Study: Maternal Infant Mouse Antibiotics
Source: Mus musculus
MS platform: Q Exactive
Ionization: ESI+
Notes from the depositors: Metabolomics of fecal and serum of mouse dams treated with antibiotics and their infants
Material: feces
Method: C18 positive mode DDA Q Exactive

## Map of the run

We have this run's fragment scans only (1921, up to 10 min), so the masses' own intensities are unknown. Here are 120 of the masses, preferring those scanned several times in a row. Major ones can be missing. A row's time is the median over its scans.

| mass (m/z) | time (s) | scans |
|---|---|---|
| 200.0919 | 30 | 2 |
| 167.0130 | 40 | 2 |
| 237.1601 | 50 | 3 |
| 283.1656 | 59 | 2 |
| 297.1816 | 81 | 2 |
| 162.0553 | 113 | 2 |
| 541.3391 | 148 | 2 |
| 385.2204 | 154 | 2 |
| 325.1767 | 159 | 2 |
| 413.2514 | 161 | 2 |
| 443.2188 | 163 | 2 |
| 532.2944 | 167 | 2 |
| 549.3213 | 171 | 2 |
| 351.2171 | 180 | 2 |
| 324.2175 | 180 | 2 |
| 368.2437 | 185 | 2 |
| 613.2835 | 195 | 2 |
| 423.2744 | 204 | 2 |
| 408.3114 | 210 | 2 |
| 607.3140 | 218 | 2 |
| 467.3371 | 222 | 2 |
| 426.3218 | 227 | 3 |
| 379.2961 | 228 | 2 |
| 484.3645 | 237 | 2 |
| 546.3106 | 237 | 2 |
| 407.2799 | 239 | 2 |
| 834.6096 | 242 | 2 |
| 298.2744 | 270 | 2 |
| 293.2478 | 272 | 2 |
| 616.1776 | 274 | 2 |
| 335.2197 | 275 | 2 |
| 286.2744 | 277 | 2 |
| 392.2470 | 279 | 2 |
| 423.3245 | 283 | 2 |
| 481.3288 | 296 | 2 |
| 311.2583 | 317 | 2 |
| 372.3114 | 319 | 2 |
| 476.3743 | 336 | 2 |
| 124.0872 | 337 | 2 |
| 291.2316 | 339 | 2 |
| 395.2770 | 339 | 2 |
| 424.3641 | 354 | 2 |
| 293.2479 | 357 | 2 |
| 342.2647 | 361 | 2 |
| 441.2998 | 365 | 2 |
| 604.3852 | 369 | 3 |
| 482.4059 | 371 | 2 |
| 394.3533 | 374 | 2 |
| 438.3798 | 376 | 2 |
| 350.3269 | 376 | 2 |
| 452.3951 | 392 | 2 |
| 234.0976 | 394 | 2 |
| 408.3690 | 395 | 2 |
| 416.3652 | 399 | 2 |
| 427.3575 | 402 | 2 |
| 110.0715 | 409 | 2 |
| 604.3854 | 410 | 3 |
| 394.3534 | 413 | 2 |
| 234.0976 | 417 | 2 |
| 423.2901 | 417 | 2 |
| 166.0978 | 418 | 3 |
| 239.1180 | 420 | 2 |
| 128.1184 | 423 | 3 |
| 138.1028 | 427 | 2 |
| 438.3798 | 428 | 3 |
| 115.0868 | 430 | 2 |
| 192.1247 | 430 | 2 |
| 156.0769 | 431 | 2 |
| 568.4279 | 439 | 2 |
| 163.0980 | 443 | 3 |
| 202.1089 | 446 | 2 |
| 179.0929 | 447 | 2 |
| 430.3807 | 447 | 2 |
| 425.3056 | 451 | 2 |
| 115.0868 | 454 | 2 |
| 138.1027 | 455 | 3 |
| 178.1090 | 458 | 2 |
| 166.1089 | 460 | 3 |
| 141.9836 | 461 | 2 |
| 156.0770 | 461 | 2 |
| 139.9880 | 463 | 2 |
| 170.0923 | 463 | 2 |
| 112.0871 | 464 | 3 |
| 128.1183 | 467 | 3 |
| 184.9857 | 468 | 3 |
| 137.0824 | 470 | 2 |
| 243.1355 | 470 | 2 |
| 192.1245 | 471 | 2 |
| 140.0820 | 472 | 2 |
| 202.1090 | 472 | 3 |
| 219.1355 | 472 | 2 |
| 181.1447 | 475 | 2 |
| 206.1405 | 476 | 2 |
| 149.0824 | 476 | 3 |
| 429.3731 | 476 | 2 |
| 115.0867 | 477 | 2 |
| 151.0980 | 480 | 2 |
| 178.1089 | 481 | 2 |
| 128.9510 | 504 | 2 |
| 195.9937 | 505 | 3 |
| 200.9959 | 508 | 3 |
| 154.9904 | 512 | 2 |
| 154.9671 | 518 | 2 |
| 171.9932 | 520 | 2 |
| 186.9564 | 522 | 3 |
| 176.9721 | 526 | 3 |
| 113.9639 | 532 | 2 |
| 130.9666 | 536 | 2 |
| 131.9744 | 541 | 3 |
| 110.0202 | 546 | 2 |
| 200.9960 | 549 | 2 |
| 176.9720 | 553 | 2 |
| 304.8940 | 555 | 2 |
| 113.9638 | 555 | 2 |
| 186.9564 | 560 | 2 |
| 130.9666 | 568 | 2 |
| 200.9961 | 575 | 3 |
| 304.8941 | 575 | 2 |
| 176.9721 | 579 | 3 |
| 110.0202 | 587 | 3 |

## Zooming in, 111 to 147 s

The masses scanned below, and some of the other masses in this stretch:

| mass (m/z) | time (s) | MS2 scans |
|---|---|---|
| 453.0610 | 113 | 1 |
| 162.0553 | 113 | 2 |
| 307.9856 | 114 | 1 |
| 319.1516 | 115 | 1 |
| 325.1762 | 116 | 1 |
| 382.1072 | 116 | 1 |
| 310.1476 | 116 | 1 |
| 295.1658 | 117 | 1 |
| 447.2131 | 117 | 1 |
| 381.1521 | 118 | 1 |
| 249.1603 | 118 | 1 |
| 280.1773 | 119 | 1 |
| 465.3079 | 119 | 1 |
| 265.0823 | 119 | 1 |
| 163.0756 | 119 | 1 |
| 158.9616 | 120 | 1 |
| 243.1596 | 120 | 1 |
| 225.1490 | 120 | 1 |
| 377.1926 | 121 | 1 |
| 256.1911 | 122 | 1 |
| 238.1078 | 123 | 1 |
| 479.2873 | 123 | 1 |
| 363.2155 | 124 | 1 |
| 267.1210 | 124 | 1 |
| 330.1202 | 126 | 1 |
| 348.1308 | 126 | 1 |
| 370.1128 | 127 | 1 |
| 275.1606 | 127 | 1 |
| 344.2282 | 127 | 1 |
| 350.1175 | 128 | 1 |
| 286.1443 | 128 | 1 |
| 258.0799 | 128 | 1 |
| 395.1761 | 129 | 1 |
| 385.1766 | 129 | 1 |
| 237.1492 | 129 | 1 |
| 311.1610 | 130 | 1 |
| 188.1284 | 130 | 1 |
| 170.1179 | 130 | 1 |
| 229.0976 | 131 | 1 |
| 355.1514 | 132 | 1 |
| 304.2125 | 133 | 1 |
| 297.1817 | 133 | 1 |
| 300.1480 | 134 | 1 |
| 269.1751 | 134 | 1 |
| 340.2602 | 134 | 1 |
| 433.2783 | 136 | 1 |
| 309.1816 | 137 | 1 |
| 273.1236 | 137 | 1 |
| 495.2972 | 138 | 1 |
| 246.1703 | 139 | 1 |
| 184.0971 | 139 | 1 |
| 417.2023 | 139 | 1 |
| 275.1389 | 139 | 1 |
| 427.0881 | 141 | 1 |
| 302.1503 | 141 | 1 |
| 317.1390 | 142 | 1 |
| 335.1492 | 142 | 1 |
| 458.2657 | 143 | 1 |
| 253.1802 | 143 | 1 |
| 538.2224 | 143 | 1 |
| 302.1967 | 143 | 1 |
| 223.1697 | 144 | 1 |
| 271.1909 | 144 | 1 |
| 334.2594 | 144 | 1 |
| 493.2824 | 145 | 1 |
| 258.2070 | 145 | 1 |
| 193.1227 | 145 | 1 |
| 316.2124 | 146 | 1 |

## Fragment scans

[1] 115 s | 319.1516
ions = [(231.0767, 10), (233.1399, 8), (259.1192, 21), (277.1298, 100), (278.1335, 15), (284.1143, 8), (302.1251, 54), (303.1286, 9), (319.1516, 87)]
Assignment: Fragments: 302.1251 C14H16N5O3+, 284.1143 C14H14N5O2+, 277.1298 C13H17N4O3+, 259.1192 C13H15N4O2+, 233.1399 C12H17N4O+, 231.0767 C12H11N2O3+. Tentative composition C14H19N6O3+.

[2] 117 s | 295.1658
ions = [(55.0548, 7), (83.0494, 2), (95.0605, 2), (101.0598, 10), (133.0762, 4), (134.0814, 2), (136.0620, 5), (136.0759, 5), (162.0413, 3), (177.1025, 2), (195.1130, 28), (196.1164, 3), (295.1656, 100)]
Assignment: Assigned product ions: 195.1130 C10H15N2O2+, 101.0598 C5H9O2+, 55.0548 C4H7+. Ion formula C15H23N2O4+; adduct and structure open.

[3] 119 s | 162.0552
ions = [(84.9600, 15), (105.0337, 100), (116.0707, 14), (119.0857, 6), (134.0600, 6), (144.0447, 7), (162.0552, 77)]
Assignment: Assigned ions: 144.0447 C9H6NO+, 134.0600 C8H8NO+, 105.0337 C7H5O+. Ion formula C9H8NO2+; adduct and structure open.

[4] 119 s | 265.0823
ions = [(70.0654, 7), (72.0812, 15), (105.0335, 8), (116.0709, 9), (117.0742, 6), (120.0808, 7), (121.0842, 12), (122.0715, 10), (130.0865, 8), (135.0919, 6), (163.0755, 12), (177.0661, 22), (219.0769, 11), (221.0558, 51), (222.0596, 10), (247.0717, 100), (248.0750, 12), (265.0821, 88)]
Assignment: Peaks explained: 247.0717 C12H11N2O4+, 221.0558 C10H9N2O4+, 177.0661 C9H9N2O2+, 163.0755 C10H11O2+. Ion formula C12H13N2O5+; adduct and structure open.

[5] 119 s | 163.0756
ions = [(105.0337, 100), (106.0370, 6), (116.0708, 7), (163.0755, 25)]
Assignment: Ion formula C10H11O2+; adduct and structure open. May be an in-source fragment.

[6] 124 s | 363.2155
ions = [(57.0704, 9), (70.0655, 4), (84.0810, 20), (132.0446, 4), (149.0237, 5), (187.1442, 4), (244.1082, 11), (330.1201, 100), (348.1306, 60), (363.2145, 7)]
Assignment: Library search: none. Formula: undetermined. Fragments with one fitting formula: 84.0810 C5H10N+, 57.0704 C4H9+. Possible markers: 84.0810 (lysine or pipecolate immonium).

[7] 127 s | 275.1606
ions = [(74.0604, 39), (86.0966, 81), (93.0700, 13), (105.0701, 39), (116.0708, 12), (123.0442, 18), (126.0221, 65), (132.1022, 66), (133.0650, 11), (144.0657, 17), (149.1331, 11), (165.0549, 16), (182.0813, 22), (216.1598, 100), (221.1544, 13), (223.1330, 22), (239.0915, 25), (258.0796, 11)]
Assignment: Ion formula C12H23N2O5+; adduct and structure open. This ion alone may not settle the call.

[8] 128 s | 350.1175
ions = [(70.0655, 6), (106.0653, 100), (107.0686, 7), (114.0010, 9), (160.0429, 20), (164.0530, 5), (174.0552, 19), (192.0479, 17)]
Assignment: Assigned product ions: 174.0552 C10H8NO2+, 160.0429 C6H10NO2S+, 106.0653 C7H8N+. [M+H]+ of Ampicillin (C16H19N3O4S); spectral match. CC1(C)SC2C(NC(=O)C(N)c3ccccc3)C(=O)N2C1C(=O)O

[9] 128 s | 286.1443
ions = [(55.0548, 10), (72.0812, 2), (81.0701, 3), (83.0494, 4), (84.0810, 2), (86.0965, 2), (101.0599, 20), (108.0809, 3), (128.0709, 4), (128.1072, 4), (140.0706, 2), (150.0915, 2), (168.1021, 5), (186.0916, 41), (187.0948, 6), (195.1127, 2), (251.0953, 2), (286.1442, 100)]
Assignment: Assigned product ions: 186.0916 C12H12NO+, 168.1021 C9H14NO2+, 101.0599 C5H9O2+, 55.0548 C4H7+. Ion formula C17H20NO3+; adduct and structure open.

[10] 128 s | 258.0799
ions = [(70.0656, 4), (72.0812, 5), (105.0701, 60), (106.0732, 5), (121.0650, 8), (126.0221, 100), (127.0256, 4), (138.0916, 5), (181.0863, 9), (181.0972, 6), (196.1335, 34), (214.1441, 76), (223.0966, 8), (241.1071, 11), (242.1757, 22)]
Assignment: Fragment formulas: 181.0863 C10H13O3+, 126.0221 C2H8NO3S+, 105.0701 C8H9+. Likely formula C11H15NO4S ([M+H]+, ion C11H16NO4S+).
Possible structures for C11H15NO4S [M+H]+ (probability):
  O=C(CCc1ccccc1)NCCS(=O)(=O)O (in silico) 0.09
  not listed 0.91

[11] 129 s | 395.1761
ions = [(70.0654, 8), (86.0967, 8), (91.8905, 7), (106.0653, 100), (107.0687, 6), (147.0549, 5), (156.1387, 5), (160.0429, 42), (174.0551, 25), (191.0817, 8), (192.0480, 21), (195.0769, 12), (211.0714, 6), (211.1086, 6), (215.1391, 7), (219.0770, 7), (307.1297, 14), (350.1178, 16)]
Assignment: Assigned ions: 192.0480 C10H10NOS+, 174.0551 C10H8NO2+, 160.0429 C6H10NO2S+, 106.0653 C7H8N+. Likely formula C18H26N4O4S ([M+H]+, ion C18H27N4O4S+).
Possible structures for C18H26N4O4S [M+H]+ (probability):
  CCNC(=O)C(NC(=O)C(N)c1ccccc1)C1NC(C(=O)O)C(C)(C)S1 (in silico) 0.17
  not listed 0.83

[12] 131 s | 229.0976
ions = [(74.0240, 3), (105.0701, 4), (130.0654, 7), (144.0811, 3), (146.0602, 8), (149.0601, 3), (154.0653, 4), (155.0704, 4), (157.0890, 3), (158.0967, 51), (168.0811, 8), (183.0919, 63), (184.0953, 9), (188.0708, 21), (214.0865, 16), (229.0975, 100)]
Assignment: Fragments: 188.0708 C11H10NO2+, 183.0919 C12H11N2+, 158.0967 C11H12N+. Ion formula C13H13N2O2+; adduct and structure open.

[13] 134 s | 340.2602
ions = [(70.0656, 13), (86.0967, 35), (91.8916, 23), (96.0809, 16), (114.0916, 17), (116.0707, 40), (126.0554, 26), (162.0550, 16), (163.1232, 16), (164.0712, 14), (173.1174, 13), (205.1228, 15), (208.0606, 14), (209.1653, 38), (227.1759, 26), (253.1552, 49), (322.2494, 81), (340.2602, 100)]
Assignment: Fragment formulas: 322.2494 C18H32N3O2+, 253.1552 C13H21N2O3+, 209.1653 C12H21N2O+, 116.0707 C5H10NO2+. Likely formula C18H33N3O3 ([M+H]+, ion C18H34N3O3+).

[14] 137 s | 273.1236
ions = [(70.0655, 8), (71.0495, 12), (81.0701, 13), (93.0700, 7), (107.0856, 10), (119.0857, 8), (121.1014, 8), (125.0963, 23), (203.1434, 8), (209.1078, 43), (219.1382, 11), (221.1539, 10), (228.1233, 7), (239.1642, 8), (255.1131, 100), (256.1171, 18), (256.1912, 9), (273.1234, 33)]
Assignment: Fragment formulas: 255.1131 C15H15N2O2+, 209.1078 C14H13N2+, 125.0963 C8H13O+, 107.0856 C8H11+, 81.0701 C6H9+, 71.0495 C4H7O+. Likely formula C15H16N2O3 ([M+H]+, ion C15H17N2O3+).

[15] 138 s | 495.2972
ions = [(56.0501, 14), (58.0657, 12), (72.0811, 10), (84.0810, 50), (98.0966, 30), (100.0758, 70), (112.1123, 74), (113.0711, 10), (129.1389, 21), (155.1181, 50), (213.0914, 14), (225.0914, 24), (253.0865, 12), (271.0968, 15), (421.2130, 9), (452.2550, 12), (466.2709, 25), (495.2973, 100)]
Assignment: Fragments: 112.1123 C7H14N+, 100.0758 C5H10NO+. Likely formula C28H38N4O4 ([M+H]+, ion C28H39N4O4+). Likely class: Macrolactams.
Possible structures for C28H38N4O4 [M+H]+ (probability):
  O=C1CC2NCCCNCCCCN(CCCN1)C(=O)CCc1ccc(O)c(c1)Oc1ccc2cc1 (in silico) 0.17
  O=C1CC2NCCCNCCCCN(CCCN1)C(=O)C(Cc1ccc(O)cc1)c1cc2ccc1O (in silico) 0.03
  not listed 0.80

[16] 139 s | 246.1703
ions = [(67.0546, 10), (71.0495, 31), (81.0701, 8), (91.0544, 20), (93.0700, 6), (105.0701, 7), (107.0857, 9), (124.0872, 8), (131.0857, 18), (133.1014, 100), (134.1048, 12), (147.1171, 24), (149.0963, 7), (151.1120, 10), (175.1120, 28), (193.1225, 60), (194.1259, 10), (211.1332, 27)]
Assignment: Assigned ions: 193.1225 C12H17O2+, 133.1014 C10H13+. Ion formula C12H24NO4+; adduct and structure open.

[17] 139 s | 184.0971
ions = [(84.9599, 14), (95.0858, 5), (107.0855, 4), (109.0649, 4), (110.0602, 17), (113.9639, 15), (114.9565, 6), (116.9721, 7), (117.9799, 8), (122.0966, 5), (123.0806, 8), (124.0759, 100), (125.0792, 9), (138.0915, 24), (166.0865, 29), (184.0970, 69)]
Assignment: Peaks explained: 166.0865 C9H12NO2+, 124.0759 C7H10NO+. Likely formula C9H13NO3 ([M+H]+, ion C9H14NO3+).
Possible structures for C9H13NO3 [M+H]+ (probability):
  CC1(C)OC(=O)C2C(=O)NCCC21 0.07
  O=C(O)CC12CCCN1C(=O)CC2 (in silico) 0.04
  not listed 0.89

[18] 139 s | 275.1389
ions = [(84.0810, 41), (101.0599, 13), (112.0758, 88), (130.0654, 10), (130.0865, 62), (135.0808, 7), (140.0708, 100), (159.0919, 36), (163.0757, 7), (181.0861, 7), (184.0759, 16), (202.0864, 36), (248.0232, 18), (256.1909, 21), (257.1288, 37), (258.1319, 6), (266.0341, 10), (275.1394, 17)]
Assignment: Peaks explained: 140.0708 C7H10NO2+, 130.0865 C6H12NO2+, 112.0758 C6H10NO+. Likely formula C15H18N2O3 ([M+H]+, ion C15H19N2O3+).
Possible structures for C15H18N2O3 [M+H]+ (probability):
  O=C(O)CCCCNCC(=O)c1c[nH]c2ccccc12 (in silico) 0.10
  not listed 0.90

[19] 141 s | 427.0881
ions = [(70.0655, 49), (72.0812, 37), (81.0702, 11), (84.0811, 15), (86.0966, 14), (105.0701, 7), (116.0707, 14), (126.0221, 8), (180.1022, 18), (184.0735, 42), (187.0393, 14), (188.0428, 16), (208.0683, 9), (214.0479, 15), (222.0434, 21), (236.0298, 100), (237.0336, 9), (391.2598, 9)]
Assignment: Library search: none. Formula: undetermined. Fragments with one fitting formula: 116.0707 C5H10NO2+, 86.0966 C5H12N+, 84.0811 C5H10N+, 72.0812 C4H10N+, 70.0655 C4H8N+. Possible markers: 70.0655 (proline immonium).

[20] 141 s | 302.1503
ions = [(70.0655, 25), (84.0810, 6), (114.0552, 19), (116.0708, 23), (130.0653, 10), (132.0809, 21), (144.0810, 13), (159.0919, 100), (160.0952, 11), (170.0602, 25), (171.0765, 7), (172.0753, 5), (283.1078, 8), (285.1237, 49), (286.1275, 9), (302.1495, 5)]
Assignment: The precursor loses H3N (ammonia) to 285.1237. Characteristic ions: 159.0919 tryptophan immonium. C16H19N3O3, [M+H]+: trp-pro or an isomer (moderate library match). NC(Cc1c[nH]c2ccccc12)C(=O)N1CCCC1C(=O)O. Compound class: Organic acids and derivatives / Carboxylic acids and derivatives.

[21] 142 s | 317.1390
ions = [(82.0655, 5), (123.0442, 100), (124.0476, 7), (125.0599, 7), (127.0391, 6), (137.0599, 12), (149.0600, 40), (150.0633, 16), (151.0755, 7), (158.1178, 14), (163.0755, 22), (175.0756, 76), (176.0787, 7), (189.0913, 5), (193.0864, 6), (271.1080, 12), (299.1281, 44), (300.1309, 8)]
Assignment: Ion formula C18H21O5+; adduct and structure open.

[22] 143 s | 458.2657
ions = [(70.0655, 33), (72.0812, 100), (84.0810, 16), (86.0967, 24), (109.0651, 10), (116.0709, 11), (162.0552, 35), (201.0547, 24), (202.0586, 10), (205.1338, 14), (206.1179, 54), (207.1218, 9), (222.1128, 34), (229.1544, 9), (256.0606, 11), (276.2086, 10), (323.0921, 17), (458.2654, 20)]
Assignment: Likely formula C25H35N3O5 ([M+H]+, ion C25H36N3O5+). A better scan would help confirm this.

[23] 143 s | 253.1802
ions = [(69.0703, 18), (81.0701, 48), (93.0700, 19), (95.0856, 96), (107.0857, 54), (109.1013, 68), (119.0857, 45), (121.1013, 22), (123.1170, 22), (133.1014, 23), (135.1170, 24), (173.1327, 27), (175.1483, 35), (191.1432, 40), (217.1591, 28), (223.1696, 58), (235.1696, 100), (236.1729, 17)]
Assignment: Fragments: 235.1696 C15H23O2+, 223.1696 C14H23O2+, 109.1013 C8H13+, 107.0857 C8H11+, 95.0856 C7H11+, 81.0701 C6H9+. Ion formula C15H25O3+; adduct and structure open.

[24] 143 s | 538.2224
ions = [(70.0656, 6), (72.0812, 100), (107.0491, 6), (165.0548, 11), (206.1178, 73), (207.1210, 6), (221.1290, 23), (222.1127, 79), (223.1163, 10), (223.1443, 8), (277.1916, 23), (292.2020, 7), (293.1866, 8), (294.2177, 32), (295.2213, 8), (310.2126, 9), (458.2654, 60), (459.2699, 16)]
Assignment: Fragment formulas: 222.1127 C12H16NO3+, 72.0812 C4H10N+. Likely formula C25H35N3O8S ([M+H]+, ion C25H36N3O8S+).

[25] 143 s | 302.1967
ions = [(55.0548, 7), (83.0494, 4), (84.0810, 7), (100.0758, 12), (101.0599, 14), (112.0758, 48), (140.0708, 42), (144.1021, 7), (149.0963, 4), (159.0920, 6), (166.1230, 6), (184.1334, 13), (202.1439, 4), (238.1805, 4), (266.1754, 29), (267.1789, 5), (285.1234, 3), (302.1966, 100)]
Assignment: Fragment formulas: 140.0708 C7H10NO2+, 112.0758 C6H10NO+. Likely formula C15H27NO5 ([M+H]+, ion C15H28NO5+).

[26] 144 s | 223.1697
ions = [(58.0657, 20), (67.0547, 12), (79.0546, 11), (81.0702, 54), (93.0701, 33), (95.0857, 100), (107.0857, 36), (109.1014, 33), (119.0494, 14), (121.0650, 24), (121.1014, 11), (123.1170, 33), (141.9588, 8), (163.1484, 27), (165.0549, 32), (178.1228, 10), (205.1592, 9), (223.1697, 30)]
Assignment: Fragment formulas: 123.1170 C9H15+, 107.0857 C8H11+, 95.0857 C7H11+, 81.0702 C6H9+. Ion formula C14H23O2+; adduct and structure open.

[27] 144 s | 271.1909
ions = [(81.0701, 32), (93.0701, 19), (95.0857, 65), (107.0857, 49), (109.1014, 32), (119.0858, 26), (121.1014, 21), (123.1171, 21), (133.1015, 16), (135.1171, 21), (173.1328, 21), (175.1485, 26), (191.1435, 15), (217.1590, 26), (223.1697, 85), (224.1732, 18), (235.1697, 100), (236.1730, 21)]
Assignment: Assigned product ions: 235.1697 C15H23O2+, 223.1697 C14H23O2+, 95.0857 C7H11+. Likely formula C15H26O4 ([M+H]+, ion C15H27O4+).
Possible structures for C15H26O4 [M+H]+ (probability):
  CC1CCC2C(C)(C)CC(C)(CO)C2(O)C1C(=O)O 0.05
  CC1(CO)C(O)CCC2(C)C1CCCC21OCCO1 0.05
  not listed 0.90

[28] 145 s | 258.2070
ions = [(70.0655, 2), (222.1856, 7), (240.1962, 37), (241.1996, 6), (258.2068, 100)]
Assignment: Likely formula C14H27NO3 ([M+H]+, ion C14H28NO3+).
Possible structures for C14H27NO3 [M+H]+ (probability):
  CC1NC(CCCCCCCC(=O)O)CCC1O 0.21
  not listed 0.79

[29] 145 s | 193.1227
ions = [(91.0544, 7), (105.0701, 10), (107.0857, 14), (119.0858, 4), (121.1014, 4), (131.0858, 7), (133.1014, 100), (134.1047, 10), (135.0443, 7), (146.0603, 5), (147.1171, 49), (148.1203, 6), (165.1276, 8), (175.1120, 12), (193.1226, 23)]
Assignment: Fragment formulas: 147.1171 C11H15+, 133.1014 C10H13+. Ion formula C12H17O2+; adduct and structure open.

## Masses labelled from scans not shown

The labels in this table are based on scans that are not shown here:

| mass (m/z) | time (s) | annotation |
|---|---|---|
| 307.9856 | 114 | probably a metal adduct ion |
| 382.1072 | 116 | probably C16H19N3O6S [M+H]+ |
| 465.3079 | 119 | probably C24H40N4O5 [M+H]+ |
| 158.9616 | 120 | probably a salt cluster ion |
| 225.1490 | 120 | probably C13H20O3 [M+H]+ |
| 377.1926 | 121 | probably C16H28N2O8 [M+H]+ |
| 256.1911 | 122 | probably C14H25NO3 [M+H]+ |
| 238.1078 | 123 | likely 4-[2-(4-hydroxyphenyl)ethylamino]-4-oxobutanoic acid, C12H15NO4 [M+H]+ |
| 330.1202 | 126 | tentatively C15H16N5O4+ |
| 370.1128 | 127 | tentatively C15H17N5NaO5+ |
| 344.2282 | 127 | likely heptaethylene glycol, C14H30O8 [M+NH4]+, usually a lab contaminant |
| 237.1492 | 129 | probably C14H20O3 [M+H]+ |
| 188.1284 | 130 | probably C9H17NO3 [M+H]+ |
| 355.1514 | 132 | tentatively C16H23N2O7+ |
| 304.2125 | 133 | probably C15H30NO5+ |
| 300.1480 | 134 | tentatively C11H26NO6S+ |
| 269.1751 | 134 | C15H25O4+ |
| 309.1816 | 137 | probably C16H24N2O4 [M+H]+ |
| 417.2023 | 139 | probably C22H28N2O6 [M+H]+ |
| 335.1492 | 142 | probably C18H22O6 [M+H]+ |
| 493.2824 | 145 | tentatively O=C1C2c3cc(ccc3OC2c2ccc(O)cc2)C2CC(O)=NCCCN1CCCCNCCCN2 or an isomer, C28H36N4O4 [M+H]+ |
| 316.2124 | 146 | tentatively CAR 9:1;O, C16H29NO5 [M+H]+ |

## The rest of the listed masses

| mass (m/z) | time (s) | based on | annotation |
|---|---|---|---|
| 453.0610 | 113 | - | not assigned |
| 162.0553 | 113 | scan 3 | C9H8NO2+ |
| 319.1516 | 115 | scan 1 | tentatively C14H19N6O3+ |
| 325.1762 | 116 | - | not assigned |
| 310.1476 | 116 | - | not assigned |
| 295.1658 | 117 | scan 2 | C15H23N2O4+ |
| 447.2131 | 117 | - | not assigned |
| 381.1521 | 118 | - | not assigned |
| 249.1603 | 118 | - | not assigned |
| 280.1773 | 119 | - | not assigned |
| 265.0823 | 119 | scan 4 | C12H13N2O5+ |
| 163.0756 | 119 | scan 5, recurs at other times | C10H11O2+ (perhaps background, or a peak's tail) |
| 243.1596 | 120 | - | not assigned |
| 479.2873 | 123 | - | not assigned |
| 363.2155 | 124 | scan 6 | not assigned |
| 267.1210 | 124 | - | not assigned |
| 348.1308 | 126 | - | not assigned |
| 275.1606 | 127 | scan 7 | probably C12H23N2O5+ |
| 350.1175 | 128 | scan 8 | putatively Ampicillin, C16H19N3O4S [M+H]+ |
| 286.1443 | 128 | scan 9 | C17H20NO3+ |
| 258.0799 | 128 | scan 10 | probably C11H15NO4S [M+H]+ |
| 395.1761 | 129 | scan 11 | probably C18H26N4O4S [M+H]+ |
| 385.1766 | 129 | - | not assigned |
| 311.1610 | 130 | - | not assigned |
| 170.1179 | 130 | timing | probably [M+H-H2O]+ of the molecule that gives 188.1284 (C9H17NO3) |
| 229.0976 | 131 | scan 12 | C13H13N2O2+ |
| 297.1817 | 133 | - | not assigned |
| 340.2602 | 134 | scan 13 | probably C18H33N3O3 [M+H]+ |
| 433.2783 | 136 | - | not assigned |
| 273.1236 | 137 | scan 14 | probably C15H16N2O3 [M+H]+ |
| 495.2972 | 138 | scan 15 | probably C28H38N4O4 [M+H]+ |
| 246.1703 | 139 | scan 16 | C12H24NO4+ |
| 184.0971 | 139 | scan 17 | probably C9H13NO3 [M+H]+ |
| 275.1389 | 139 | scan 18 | probably C15H18N2O3 [M+H]+ |
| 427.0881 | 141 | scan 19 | not assigned |
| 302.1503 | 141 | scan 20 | tentatively trp-pro or an isomer, C16H19N3O3 [M+H]+ |
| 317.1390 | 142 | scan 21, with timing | probably [M+H-H2O]+ of the molecule that gives 335.1492 (C18H22O6) |
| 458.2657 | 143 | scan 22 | probably C25H35N3O5 [M+H]+ |
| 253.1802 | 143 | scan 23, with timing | probably [M+H-H2O]+ of the molecule that gives 271.1909 (C15H26O4) |
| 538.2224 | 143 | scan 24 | probably C25H35N3O8S [M+H]+ |
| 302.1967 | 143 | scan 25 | probably C15H27NO5 [M+H]+ |
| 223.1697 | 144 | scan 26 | C14H23O2+ |
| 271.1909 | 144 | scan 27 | probably C15H26O4 [M+H]+ |
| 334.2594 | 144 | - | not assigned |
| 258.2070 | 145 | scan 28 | probably C14H27NO3 [M+H]+ |
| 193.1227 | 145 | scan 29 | C12H17O2+ |

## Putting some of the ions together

- At 130 s, 2 masses probably come from one molecule, C9H17NO3: 188.1284 [M+H]+ and 170.1179 [M+H-H2O]+.
- At 142 s, 2 masses probably come from one molecule, C18H22O6: 335.1492 [M+H]+ and 317.1390 [M+H-H2O]+.
- At 144 s, 2 masses probably come from one molecule, C15H26O4: 271.1909 [M+H]+ and 253.1802 [M+H-H2O]+.